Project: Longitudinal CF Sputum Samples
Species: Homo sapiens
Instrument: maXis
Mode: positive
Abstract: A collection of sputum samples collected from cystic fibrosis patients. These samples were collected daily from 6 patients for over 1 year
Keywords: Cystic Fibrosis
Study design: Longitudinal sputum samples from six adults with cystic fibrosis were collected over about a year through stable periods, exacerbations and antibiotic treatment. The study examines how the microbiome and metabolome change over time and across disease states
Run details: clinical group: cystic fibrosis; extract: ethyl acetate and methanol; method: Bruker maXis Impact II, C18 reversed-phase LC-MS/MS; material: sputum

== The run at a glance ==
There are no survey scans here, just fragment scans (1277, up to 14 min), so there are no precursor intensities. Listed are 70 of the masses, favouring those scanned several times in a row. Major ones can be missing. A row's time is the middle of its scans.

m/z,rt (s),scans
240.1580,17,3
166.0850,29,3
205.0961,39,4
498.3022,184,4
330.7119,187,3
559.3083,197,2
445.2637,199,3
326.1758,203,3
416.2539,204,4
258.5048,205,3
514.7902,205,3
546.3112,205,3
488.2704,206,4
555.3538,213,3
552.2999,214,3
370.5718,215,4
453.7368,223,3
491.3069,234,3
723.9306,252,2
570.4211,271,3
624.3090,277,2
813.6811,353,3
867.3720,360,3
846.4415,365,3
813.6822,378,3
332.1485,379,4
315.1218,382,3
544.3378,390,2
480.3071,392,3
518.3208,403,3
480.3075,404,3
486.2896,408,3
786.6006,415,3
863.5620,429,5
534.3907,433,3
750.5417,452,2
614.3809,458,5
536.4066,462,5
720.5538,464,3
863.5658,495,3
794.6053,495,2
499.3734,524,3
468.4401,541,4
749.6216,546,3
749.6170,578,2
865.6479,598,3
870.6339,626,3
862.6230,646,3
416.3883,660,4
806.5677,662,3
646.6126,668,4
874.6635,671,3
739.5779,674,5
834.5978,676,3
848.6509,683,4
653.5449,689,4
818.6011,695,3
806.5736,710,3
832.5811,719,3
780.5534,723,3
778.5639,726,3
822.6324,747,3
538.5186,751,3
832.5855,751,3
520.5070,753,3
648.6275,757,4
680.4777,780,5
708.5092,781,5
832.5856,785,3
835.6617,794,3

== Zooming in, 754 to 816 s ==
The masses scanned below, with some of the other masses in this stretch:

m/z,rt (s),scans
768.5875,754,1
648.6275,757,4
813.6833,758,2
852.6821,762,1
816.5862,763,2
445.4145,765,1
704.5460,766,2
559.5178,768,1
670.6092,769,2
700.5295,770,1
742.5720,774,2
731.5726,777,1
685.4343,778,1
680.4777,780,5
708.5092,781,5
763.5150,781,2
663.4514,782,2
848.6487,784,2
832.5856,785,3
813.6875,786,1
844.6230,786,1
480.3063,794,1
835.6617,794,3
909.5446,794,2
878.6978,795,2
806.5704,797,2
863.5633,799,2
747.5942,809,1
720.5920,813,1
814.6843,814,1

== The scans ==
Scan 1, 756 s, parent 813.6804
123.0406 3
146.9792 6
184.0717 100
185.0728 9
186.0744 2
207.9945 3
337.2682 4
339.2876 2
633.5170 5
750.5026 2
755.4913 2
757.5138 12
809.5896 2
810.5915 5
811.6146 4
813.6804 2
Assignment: Likely formula C47H93N2O6P ([M+H]+, ion C47H94N2O6P+). Class: Sphingolipids.
Assigned peaks: 813.6804 C47H94N2O6P+ precursor; 633.5170 C36H74O6P+ (C11H20N2 lost)

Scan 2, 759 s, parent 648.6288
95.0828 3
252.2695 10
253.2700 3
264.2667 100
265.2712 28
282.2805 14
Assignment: A weak lead: Cer 42:2;O2, C42H81NO3, [M+H]+. A better scan would help confirm this.
Assigned peaks: 264.2667 C18H34N+

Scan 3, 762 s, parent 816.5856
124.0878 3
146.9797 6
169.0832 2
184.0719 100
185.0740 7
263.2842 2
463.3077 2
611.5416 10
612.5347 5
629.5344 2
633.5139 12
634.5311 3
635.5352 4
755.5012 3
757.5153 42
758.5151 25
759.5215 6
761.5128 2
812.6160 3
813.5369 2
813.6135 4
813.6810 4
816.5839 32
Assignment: Tentative composition C46H84NNaO7P+. Class: Glycerophospholipids.
Assigned peaks: 816.5839 C46H84NNaO7P+ precursor; 758.5151 C43H76NaO7P+•; 146.9797 C2H5NaO4P+

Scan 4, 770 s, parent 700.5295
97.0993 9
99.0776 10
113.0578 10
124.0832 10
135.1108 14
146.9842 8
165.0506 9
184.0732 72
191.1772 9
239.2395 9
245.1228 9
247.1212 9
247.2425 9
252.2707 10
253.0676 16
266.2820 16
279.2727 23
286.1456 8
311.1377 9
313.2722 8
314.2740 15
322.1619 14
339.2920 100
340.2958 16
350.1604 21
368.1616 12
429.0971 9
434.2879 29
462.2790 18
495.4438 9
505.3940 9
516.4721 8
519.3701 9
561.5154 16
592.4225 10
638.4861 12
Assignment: Composition C39H75NO7P+; not identified further. A better scan would help confirm this.

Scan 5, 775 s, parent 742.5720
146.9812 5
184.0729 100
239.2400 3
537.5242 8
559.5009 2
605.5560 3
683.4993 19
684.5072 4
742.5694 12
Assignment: Likely the lipid PC O-34:3 (C42H80NO7P, [M+H]+).
Assigned peaks: 742.5694 C42H81NO7P+ precursor; 683.4993 C39H72O7P+ (C3H9N lost)

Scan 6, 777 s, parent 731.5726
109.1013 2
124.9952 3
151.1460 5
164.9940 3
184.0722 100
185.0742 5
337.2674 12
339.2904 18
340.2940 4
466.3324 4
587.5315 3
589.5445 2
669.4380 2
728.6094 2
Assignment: Tentative composition C41H81NO7P+. The selected precursor is its M+1 isotope peak.

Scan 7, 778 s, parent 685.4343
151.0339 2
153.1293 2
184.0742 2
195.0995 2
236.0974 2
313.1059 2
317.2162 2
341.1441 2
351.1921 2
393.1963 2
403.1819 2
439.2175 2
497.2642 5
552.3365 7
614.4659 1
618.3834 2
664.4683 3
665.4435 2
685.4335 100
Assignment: Tentative composition C42H63NaO4P+. A better scan would help confirm this.

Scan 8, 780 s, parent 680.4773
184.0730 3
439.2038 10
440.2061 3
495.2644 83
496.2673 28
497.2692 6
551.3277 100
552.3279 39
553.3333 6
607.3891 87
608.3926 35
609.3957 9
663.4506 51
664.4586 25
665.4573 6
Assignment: Tentative composition C42H67NO4P+. Class: Organic phosphoric acids and derivatives.
Assigned peaks: 664.4586 C42H65O4P+•; 663.4506 C42H64O4P+ (NH3 lost); 607.3891 C38H56O4P+ (C4H11N lost); 495.2644 C30H40O4P+ (C12H27N lost)

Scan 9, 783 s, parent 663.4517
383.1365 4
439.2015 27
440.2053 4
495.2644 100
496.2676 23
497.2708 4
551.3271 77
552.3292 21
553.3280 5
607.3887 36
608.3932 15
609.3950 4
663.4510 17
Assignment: Tris(2,4-di-tert-butylphenyl)phosphate, C42H63O4P, [M+H]+, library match (level 2). SMILES CC(C)(C)c1ccc(OP(=O)(Oc2ccc(C(C)(C)C)cc2C(C)(C)C)Oc2ccc(C(C)(C)C)cc2C(C)(C)C)c(C(C)(C)C)c1. Compound class: Organic acids and derivatives > Organic phosphoric acids and derivatives.
Assigned peaks: 663.4510 C42H64O4P+ precursor; 607.3887 C38H56O4P+ (C4H8 lost); 551.3271 C34H48O4P+ (C8H16 lost); 495.2644 C30H40O4P+ (C12H24 lost); 439.2015 C26H32O4P+; 383.1365 C22H24O4P+

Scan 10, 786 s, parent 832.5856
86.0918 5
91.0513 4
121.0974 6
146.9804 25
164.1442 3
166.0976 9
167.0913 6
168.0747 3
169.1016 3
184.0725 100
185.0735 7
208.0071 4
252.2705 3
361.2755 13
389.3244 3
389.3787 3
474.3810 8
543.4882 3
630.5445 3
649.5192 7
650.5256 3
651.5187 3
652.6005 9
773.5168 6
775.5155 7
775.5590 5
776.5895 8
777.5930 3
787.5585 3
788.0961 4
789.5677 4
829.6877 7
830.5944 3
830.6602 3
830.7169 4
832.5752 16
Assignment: Likely formula C48H82NO8P ([M+H]+, ion C48H83NO8P+). Class: Glycerophospholipids.
Assigned peaks: 832.5752 C48H83NO8P+ precursor; 776.5895 C46H83NO6P+ (C2O2 lost); 775.5590 C46H80O7P+ (C2H3NO lost); 652.6005 C44H78NO2+ (C4H5O6P lost); 361.2755 C26H35N+•

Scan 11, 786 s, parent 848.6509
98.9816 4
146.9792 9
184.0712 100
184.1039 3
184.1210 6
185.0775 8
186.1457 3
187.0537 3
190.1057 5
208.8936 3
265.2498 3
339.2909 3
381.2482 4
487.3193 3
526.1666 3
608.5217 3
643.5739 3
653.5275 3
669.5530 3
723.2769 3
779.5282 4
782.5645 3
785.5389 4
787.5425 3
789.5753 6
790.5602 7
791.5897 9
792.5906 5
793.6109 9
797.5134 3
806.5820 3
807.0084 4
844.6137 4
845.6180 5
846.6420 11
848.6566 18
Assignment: Likely the lipid PC O-42:6 (C50H90NO7P, [M+H]+).
Assigned peaks: 791.5897 C47H84O7P+ (C3H7N lost); 789.5753 C47H82O7P+ (C3H9N lost); 190.1057 C8H16NO4+

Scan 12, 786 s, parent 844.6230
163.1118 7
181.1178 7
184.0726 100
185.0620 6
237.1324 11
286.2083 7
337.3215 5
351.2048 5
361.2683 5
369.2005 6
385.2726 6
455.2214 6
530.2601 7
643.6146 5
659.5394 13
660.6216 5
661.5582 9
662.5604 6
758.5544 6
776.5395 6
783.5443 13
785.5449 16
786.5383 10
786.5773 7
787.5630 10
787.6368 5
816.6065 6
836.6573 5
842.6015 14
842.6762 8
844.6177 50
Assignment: A weak lead: PC O-42:8, C50H86NO7P, [M+H]+. A better scan would help confirm this.
Assigned peaks: 844.6177 C50H87NO7P+ precursor; 786.5773 C47H81NO6P+ (C3H6O lost); 786.5383 C46H77NO7P+ (C4H10 lost); 785.5449 C47H78O7P+ (C3H9N lost); 660.6216 C43H82NO3+ (C7H5O4P lost); 385.2726 C25H37O3+; 369.2005 C16H34O7P+; 351.2048 C20H32O3P+

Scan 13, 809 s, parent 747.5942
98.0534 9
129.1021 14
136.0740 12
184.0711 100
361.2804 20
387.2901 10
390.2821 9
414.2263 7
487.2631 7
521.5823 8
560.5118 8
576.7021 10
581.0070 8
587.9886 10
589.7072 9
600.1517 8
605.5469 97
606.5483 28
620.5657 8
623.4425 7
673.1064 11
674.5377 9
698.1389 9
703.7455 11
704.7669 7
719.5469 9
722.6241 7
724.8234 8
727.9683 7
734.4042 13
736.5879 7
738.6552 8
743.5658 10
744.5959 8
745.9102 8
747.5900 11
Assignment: Tentative composition C41H84N2O7P+. A better scan would help confirm this.
Assigned peaks: 747.5900 C41H84N2O7P+ precursor; 620.5657 C36H79NO4P+ (C5H5NO3 lost); 560.5118 C33H71NO3P+ (C8H13NO4 lost); 361.2804 C22H37N2O2+; 136.0740 C8H10NO+; 129.1021 C6H13N2O+

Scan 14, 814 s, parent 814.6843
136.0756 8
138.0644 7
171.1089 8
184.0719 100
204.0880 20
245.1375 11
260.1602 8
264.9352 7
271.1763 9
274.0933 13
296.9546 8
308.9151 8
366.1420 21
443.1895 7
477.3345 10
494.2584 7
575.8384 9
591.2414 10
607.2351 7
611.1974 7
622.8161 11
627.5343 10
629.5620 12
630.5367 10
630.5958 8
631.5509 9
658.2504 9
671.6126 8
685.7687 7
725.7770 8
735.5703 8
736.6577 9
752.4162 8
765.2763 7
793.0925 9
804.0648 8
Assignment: Fragments with one fitting formula: 138.0644 C6H8N3O+, 136.0756 C8H10NO+. No formula scored well. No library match.

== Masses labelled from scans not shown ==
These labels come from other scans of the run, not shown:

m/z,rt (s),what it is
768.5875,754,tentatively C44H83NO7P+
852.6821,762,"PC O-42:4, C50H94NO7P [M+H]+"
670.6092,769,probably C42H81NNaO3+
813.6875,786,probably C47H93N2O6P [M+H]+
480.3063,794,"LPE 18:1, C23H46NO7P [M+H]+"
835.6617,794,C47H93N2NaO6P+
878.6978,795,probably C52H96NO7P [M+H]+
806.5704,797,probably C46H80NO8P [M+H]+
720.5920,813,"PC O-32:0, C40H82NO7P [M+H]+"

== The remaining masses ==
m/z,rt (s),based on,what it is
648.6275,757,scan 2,"tentatively Cer 42:2;O2, C42H81NO3 [M+H]+"
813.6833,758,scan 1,probably C47H93N2O6P [M+H]+
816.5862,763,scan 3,tentatively C46H84NNaO7P+
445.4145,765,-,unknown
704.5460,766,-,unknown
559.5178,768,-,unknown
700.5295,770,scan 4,probably C39H75NO7P+
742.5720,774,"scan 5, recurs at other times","likely PC O-34:3, C42H80NO7P [M+H]+ (perhaps background, or a peak's tail)"
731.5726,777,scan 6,perhaps an isotope peak of C41H81NO7P+
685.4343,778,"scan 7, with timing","probably [M+Na]+ of the molecule that gives 663.4514 (putatively Tris(2,4-di-tert-butylphenyl)phosphate), usually a lab contaminant"
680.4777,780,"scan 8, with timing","probably [M+NH4]+ of the molecule that gives 663.4514 (putatively Tris(2,4-di-tert-butylphenyl)phosphate), usually a lab contaminant"
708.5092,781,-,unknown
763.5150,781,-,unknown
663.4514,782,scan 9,"putatively Tris(2,4-di-tert-butylphenyl)phosphate, C42H63O4P [M+H]+, usually a lab contaminant"
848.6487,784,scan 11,"likely PC O-42:6, C50H90NO7P [M+H]+"
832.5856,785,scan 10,probably C48H82NO8P [M+H]+
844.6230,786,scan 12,"tentatively PC O-42:8, C50H86NO7P [M+H]+"
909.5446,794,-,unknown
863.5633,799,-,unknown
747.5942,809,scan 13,tentatively C41H84N2O7P+
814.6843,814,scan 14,unknown

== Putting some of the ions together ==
- At 782 s, 3 masses probably come from one molecule, putatively Tris(2,4-di-tert-butylphenyl)phosphate (C42H63O4P), usually a lab contaminant: 663.4514 [M+H]+, 685.4343 [M+Na]+ and 680.4777 [M+NH4]+.